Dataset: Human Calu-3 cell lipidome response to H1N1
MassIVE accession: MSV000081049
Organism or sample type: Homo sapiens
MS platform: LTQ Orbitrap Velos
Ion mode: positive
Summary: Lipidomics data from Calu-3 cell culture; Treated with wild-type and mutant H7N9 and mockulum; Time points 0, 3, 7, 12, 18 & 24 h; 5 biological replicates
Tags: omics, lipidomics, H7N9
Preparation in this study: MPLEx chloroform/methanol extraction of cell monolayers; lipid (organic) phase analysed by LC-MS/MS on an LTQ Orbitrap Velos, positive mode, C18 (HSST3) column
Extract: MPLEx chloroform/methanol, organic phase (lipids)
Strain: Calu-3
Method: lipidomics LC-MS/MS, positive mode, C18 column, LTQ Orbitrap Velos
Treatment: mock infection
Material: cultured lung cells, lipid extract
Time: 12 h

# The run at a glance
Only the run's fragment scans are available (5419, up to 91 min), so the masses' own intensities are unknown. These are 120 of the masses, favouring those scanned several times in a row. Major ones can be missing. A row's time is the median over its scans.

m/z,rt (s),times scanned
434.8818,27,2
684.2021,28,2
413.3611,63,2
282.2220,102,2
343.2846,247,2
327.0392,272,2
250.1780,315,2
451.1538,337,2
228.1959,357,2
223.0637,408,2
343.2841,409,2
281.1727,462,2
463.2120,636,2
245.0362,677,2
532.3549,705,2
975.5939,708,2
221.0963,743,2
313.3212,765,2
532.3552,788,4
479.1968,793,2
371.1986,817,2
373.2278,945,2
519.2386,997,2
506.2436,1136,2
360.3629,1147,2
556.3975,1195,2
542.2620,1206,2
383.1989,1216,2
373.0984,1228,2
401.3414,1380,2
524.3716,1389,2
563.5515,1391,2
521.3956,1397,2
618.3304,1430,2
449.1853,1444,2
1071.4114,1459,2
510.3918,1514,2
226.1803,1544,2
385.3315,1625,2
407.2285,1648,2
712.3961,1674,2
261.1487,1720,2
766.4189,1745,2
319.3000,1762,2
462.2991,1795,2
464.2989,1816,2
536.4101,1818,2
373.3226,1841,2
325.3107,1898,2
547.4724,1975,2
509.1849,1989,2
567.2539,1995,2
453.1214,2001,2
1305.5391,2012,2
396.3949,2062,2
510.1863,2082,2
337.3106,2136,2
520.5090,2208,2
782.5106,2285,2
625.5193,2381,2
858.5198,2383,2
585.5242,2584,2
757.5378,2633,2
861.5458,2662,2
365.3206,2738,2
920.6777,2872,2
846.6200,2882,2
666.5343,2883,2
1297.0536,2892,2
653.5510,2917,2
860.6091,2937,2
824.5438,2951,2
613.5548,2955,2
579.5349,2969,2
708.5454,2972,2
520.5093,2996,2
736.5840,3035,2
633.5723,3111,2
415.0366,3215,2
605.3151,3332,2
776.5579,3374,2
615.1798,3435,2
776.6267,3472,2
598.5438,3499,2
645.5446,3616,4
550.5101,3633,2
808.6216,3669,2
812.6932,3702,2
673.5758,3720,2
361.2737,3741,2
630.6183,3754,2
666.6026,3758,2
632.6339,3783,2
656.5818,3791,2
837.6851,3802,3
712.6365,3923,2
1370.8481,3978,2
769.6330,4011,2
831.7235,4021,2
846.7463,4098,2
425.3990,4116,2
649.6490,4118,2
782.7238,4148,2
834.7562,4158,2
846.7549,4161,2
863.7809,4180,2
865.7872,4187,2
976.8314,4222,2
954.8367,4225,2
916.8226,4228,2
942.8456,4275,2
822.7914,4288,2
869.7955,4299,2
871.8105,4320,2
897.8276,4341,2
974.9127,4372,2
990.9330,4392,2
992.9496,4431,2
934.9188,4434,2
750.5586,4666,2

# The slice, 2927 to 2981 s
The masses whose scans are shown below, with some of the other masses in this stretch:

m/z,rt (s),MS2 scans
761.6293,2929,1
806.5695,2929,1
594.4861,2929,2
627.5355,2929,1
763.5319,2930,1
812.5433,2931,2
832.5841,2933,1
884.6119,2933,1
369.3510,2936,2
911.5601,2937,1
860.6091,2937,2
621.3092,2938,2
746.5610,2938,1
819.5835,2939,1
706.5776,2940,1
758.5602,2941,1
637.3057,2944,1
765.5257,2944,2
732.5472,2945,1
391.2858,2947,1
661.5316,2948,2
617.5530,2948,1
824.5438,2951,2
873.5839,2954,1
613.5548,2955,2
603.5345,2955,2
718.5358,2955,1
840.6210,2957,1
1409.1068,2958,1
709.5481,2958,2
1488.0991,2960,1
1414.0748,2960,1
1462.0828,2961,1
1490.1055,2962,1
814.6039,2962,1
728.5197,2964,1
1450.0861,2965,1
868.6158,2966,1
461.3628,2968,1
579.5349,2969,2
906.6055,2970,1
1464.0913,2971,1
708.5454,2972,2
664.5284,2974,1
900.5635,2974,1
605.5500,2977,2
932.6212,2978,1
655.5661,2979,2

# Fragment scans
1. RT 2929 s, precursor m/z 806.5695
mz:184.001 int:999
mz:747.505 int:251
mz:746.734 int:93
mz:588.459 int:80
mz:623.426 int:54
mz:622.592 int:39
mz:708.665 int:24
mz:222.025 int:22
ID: Likely formula C46H80NO8P ([M+H]+, ion C46H81NO8P+). Estimated probability 0.71.
Fragment ions:
m/z 184.001 C3H7NO6P+

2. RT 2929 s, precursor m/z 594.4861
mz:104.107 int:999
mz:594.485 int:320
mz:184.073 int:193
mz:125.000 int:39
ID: The ion is C32H69NO6P+. Estimated probability 1.00. Likely class: Glycerophospholipids.
Fragment ions:
m/z 104.107 C5H14NO+
m/z 184.073 C5H15NO4P+
m/z 594.485 C32H69NO6P+ precursor

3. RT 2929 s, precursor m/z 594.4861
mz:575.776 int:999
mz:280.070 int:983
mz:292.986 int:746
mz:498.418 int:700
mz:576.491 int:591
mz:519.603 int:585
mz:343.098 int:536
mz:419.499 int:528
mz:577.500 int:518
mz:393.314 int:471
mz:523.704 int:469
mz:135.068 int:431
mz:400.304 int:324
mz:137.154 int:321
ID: The ion is C32H69NO6P+. A better scan would help confirm this.

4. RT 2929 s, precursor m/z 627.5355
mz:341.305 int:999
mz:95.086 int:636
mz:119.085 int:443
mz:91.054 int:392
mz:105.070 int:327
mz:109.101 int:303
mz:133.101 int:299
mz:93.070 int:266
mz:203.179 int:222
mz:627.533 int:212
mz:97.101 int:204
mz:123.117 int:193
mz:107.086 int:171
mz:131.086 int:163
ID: Ion formula probably C41H71O4+.
Fragment ions:
m/z 91.054 C7H7+
m/z 93.070 C7H9+
m/z 95.086 C7H11+
m/z 97.101 C7H13+
m/z 105.070 C8H9+
m/z 107.086 C8H11+
m/z 109.101 C8H13+
m/z 119.085 C9H11+
m/z 123.117 C9H15+
m/z 131.086 C10H11+
m/z 133.101 C10H13+
m/z 203.179 C15H23+
m/z 341.305 C21H41O3+
m/z 627.533 C41H71O4+ precursor

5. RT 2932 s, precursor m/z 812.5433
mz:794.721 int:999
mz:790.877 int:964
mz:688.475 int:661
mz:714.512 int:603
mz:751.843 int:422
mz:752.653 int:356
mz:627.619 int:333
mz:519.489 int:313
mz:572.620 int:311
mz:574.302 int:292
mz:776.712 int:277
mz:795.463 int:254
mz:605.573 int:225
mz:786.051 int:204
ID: Ion formula probably C44H79NO10P+.

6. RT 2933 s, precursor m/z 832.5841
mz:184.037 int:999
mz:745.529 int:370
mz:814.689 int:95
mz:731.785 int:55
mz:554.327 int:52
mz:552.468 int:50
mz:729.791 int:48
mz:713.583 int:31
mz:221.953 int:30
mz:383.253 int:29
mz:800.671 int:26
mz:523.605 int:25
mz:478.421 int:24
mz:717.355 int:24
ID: Tentatively the lipid PC 40:7 (C48H82NO8P, [M+H]+). Estimated probability 0.56.
Fragment ions:
m/z 184.037 C4H11NO5P+
m/z 554.327 C29H49NO7P+

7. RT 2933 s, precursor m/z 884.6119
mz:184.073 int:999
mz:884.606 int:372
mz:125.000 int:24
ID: Level 3: PC 44:9 | C52H86NO8P | [M+H]+. Sum composition; the individual chains are not resolved.
Fragment ions:
m/z 184.073 C5H15NO4P+

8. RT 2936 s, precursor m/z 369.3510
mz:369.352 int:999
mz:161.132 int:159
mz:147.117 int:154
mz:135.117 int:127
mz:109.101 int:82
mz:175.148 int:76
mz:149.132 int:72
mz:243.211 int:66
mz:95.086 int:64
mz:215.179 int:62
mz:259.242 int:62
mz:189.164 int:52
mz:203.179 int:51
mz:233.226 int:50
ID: The ion is C27H45+. Estimated probability 1.00. Likely class: Steroids and steroid derivatives.
Fragment ions:
m/z 95.086 C7H11+
m/z 109.101 C8H13+
m/z 135.117 C10H15+
m/z 147.117 C11H15+
m/z 149.132 C11H17+
m/z 161.132 C12H17+
m/z 175.148 C13H19+
m/z 189.164 C14H21+
m/z 203.179 C15H23+
m/z 215.179 C16H23+
m/z 233.226 C17H29+
m/z 243.211 C18H27+
m/z 259.242 C19H31+
m/z 369.352 C27H45+ precursor

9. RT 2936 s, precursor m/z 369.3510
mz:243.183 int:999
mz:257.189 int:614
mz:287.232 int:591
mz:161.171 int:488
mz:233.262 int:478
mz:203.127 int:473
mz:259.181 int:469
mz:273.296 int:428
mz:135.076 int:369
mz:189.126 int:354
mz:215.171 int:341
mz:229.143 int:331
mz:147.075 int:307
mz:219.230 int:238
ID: The ion is C27H45+. A better scan would help confirm this. Much of the strong signal is not assigned to this ion.

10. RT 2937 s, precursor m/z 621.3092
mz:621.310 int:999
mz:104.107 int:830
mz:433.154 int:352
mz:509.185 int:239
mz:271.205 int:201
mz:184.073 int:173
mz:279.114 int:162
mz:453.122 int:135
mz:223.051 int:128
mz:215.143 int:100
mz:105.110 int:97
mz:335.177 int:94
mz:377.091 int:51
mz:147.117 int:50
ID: Likely formula C33H50O7P2 ([M+H]+, ion C33H51O7P2+). Estimated probability 0.70.
Fragment ions:
m/z 147.117 C11H15+
m/z 215.143 C15H19O+
m/z 223.051 C11H12O3P+
m/z 271.205 C19H27O+
m/z 279.114 C15H20O3P+
m/z 335.177 C19H28O3P+
m/z 377.091 C15H23O7P2+
m/z 433.154 C19H31O7P2+
m/z 453.122 C21H27O7P2+
m/z 509.185 C25H35O7P2+
m/z 621.310 C33H51O7P2+ precursor

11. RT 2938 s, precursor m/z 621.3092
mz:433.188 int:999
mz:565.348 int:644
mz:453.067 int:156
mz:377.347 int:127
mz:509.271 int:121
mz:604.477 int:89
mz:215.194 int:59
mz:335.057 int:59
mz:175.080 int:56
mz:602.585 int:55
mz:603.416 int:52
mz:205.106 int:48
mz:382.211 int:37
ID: Ion formula probably C33H51O7P2+. A better scan would help confirm this. Estimated probability 0.69.
Fragment ions:
m/z 433.188 C20H35O6P2+

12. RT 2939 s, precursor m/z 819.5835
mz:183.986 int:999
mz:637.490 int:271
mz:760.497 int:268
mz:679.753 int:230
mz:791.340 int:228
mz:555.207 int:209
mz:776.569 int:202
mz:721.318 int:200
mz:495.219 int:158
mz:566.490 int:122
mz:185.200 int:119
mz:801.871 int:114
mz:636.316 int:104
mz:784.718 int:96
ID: Ion formula probably C43H84N2O10P+. This ion alone may not settle the call.

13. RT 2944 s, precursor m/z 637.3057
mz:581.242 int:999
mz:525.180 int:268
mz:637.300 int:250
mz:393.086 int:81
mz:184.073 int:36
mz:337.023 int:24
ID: Tentative formulas, best first: C29H49O15+ 0.84. If right, neutral C29H48O15, [M+H]+. Assuming C29H49O15+: assigned product ions: 581.242 C25H41O15+, 525.180 C21H33O15+, 393.086 C11H21O15+. Mass differences fit C4H8 to 581.242.

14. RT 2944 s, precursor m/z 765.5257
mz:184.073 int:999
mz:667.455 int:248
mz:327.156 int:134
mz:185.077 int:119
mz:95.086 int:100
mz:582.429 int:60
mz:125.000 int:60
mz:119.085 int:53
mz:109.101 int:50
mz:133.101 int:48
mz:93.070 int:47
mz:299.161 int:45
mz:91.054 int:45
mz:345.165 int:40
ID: The ion is C43H75NO8P+. Estimated probability 0.97. Likely class: Glycerophospholipids. The selected precursor is its M+1 isotope peak.

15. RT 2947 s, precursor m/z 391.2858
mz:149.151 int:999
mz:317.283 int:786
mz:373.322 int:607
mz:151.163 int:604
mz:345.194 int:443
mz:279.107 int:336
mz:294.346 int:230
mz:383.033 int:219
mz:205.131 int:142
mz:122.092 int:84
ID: Ion formula probably C24H39O4+. A better scan would help confirm this. Much of the strong signal is not assigned to this ion.

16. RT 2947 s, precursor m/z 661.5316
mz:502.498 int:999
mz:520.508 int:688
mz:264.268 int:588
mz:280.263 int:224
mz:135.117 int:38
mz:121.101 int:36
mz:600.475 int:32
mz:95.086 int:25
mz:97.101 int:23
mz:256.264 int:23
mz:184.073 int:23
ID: Likely the lipid PE-Cer 34:1;O2 (C36H73N2O6P, [M+H]+). Estimated probability 0.83.
Fragment ions:
m/z 264.268 C18H34N+
m/z 280.263 C18H34NO+
m/z 502.498 C34H64NO+
m/z 520.508 C34H66NO2+

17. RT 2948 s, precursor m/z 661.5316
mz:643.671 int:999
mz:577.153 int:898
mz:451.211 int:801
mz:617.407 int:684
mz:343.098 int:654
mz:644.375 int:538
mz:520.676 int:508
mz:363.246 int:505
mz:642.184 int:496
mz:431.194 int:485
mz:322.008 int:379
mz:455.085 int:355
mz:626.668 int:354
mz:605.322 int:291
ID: The ion is C36H74N2O6P+. A better scan would help confirm this.

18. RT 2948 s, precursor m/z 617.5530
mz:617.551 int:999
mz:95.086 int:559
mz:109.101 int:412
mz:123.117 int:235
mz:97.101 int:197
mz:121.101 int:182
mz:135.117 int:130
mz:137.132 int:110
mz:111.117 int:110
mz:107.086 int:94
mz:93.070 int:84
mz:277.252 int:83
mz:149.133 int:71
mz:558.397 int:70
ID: The ion is C40H73O4+. Estimated probability 0.94. Likely class: Glycerolipids.
Fragment ions:
m/z 93.070 C7H9+
m/z 95.086 C7H11+
m/z 97.101 C7H13+
m/z 107.086 C8H11+
m/z 109.101 C8H13+
m/z 111.117 C8H15+
m/z 121.101 C9H13+
m/z 123.117 C9H15+
m/z 135.117 C10H15+
m/z 137.132 C10H17+
m/z 149.133 C11H17+
m/z 277.252 C19H33O+
m/z 617.551 C40H73O4+ precursor

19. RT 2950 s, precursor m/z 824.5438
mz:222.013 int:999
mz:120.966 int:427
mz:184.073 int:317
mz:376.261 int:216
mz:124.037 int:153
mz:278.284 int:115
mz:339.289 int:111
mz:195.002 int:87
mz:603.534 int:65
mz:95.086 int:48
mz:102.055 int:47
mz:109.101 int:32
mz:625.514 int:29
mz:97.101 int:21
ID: Likely formula C43H80NO10P ([M+Na]+, ion C43H80NNaO10P+). Estimated probability 0.93. Likely class: Glycerophospholipids.
Chance of each structure for C43H80NO10P [M+Na]+:
CCCCCCCCC=CCCCCCCCC(=O)OCC(COP(=O)(O)OCC(N)C(=O)OC)OC(=O)CCCCCCCC=CCCCCCCCC: 0.25
CCCCCCCCC=CCCCCCCCC(=O)OCC(COP(=O)(O)OCCNCC(=O)O)OC(=O)CCCCCCCC=CCCCCCCCC (in silico): 0.05
something else: 0.70
Fragment ions:
m/z 95.086 C7H11+
m/z 102.055 C4H8NO2+
m/z 124.037 C4H7NNaO2+
m/z 195.002 C3H9NaO6P+
m/z 222.013 C4H10NNaO6P+
m/z 278.284 C19H36N+
m/z 339.289 C21H39O3+

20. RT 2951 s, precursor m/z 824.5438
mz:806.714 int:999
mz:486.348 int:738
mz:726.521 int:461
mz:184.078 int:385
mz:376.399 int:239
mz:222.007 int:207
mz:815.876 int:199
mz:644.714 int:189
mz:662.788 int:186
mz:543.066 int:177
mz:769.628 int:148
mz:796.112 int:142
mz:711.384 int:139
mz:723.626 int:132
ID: Ion formula probably C45H79NO10P+.

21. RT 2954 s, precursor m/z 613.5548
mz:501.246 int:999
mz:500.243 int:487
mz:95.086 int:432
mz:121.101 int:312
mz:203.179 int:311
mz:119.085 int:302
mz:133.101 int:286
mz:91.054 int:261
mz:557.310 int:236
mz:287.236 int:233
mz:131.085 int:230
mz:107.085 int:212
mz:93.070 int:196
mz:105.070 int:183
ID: Ion formula probably C41H73O3+. Estimated probability 0.68.
Chance of each structure for C41H72O3 [M+H]+:
CCCCCC=CCC=CCC=CCC=CCCCC(=O)OC(=O)CCCCCCCCCCCCCCCCCCCC (in silico): 0.09
CCCCCC=CCC=CCC=CCC=CCCCC(=O)OCC(=O)CCCCCCCCCCCCCCCCCCC (in silico): 0.03
CCCCCC=CCC=CCC=CCC=CCCCC(=O)OCCCCCCCCCCCCCCCCCCCCC=O (in silico): 0.03
something else: 0.85
Fragment ions:
m/z 91.054 C7H7+
m/z 93.070 C7H9+
m/z 95.086 C7H11+
m/z 105.070 C8H9+
m/z 107.085 C8H11+
m/z 119.085 C9H11+
m/z 121.101 C9H13+
m/z 131.085 C10H11+
m/z 133.101 C10H13+
m/z 203.179 C15H23+
m/z 287.236 C20H31O+

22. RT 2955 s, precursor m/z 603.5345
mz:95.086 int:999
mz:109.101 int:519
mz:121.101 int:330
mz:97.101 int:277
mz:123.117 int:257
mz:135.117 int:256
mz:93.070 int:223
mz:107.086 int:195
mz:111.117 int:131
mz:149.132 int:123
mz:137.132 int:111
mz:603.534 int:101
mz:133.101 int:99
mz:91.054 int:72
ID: Likely formula C39H72O5 ([M+H-H2O]+, ion C39H71O4+). Estimated probability 0.91. Likely class: Glycerolipids.
Fragment ions:
m/z 91.054 C7H7+
m/z 93.070 C7H9+
m/z 95.086 C7H11+
m/z 97.101 C7H13+
m/z 107.086 C8H11+
m/z 109.101 C8H13+
m/z 111.117 C8H15+
m/z 121.101 C9H13+
m/z 123.117 C9H15+
m/z 133.101 C10H13+
m/z 135.117 C10H15+
m/z 137.132 C10H17+
m/z 149.132 C11H17+
m/z 603.534 C39H71O4+ precursor

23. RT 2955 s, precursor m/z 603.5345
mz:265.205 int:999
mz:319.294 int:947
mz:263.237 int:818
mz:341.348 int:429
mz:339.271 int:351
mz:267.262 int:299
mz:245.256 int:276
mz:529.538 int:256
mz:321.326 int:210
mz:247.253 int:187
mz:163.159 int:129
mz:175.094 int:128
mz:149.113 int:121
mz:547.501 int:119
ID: Ion formula probably C39H71O4+.

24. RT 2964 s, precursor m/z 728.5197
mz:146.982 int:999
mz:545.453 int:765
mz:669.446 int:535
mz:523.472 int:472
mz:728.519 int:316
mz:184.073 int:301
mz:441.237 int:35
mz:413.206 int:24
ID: Likely formula C38H76NO8P ([M+Na]+, ion C38H76NNaO8P+). Estimated probability 0.90. Likely class: Glycerophospholipids.
Fragment ions:
m/z 146.982 C2H5NaO4P+
m/z 545.453 C33H62NaO4+
m/z 669.446 C35H67NaO8P+ (loss of C3H9N)
m/z 728.519 C38H76NNaO8P+ precursor

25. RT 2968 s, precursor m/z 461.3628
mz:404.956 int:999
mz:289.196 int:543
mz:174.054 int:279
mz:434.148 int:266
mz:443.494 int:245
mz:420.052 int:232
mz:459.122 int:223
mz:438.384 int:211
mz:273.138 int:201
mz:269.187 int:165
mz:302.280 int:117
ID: The ion is C29H49O4+. A better scan would help confirm this.

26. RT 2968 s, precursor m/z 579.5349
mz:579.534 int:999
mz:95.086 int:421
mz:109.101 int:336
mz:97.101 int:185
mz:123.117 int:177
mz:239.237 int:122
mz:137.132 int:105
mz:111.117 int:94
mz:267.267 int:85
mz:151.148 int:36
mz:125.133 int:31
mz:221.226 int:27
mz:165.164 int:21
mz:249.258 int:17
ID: Ion formula probably C37H71O4+.
Fragment ions:
m/z 95.086 C7H11+
m/z 97.101 C7H13+
m/z 109.101 C8H13+
m/z 111.117 C8H15+
m/z 123.117 C9H15+
m/z 125.133 C9H17+
m/z 137.132 C10H17+
m/z 151.148 C11H19+
m/z 165.164 C12H21+
m/z 221.226 C16H29+
m/z 239.237 C16H31O+
m/z 249.258 C18H33+
m/z 267.267 C18H35O+
m/z 579.534 C37H71O4+ precursor

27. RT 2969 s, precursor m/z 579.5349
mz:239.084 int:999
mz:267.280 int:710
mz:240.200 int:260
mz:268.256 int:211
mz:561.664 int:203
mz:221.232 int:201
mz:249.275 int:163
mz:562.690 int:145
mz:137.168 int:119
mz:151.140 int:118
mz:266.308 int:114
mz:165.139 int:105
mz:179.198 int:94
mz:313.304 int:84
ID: The ion is C37H71O4+. A better scan would help confirm this.

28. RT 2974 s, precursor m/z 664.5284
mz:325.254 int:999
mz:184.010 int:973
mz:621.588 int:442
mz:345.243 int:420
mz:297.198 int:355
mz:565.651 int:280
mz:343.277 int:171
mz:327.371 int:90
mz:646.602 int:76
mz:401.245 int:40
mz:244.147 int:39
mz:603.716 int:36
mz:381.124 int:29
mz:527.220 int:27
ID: Ion formula probably C36H75NO7P+. Estimated probability 0.54.
Fragment ions:
m/z 345.243 C22H33O3+

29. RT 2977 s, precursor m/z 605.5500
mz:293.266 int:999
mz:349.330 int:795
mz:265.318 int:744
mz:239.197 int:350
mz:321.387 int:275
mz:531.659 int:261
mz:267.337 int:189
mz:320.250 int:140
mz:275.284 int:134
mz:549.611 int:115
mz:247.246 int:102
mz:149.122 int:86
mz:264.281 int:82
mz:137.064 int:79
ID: Ion formula probably C39H73O4+.

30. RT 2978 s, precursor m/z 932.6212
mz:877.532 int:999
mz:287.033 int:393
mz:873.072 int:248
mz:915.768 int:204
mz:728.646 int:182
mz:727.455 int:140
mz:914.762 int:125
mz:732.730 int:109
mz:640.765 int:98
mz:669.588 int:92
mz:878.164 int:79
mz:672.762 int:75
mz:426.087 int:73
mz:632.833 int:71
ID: Ion formula probably C49H91NO13P+.

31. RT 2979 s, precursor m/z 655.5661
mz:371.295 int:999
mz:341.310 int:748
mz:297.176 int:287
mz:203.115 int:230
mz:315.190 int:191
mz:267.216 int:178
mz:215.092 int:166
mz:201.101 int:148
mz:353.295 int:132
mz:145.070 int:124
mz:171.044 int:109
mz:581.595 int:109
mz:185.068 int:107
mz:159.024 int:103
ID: The ion is C43H75O4+. A better scan would help confirm this.

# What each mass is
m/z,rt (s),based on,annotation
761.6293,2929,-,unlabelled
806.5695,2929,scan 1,probably C46H80NO8P [M+H]+
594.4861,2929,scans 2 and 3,C32H69NO6P+
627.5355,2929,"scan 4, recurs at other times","tentatively C41H71O4+ (perhaps background, or a peak's tail)"
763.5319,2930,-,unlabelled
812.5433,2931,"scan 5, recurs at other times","tentatively C44H79NO10P+ (perhaps background, or a peak's tail)"
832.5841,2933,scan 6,"tentatively PC 40:7, C48H82NO8P [M+H]+"
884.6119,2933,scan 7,"PC 44:9, C52H86NO8P [M+H]+"
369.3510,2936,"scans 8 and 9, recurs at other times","C27H45+ (perhaps background, or a peak's tail)"
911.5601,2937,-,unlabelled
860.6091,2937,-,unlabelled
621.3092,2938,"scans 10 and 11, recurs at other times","probably C33H50O7P2 [M+H]+ (perhaps background, or a peak's tail)"
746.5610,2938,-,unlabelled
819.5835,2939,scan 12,tentatively C43H84N2O10P+
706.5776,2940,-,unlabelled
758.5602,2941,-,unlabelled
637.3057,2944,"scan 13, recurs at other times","unlabelled (perhaps background, or a peak's tail)"
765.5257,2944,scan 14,perhaps an isotope peak of C43H75NO8P+
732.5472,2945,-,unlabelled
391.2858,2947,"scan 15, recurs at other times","tentatively C24H39O4+ (the spectrum may be mixed) (perhaps background, or a peak's tail)"
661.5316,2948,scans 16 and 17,"likely PE-Cer 34:1;O2, C36H73N2O6P [M+H]+"
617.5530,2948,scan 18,C40H73O4+
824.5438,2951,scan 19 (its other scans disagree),probably C43H80NO10P [M+Na]+
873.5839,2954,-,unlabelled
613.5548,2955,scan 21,tentatively C41H73O3+
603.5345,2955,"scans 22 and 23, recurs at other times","probably C39H72O5 [M+H-H2O]+ (perhaps background, or a peak's tail)"
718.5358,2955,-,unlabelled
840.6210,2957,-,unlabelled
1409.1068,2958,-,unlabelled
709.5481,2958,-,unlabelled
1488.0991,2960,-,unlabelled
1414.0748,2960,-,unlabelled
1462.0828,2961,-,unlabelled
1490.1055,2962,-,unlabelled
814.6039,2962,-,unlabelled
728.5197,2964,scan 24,probably C38H76NO8P [M+Na]+
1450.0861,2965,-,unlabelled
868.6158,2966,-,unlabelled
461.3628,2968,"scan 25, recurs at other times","probably C29H49O4+ (perhaps background, or a peak's tail)"
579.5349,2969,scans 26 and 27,tentatively C37H71O4+
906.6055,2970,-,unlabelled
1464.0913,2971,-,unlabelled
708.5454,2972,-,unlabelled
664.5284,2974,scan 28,tentatively C36H75NO7P+
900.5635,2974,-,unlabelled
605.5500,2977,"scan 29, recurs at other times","tentatively C39H73O4+ (perhaps background, or a peak's tail)"
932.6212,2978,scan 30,tentatively C49H91NO13P+
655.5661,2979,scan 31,probably C43H75O4+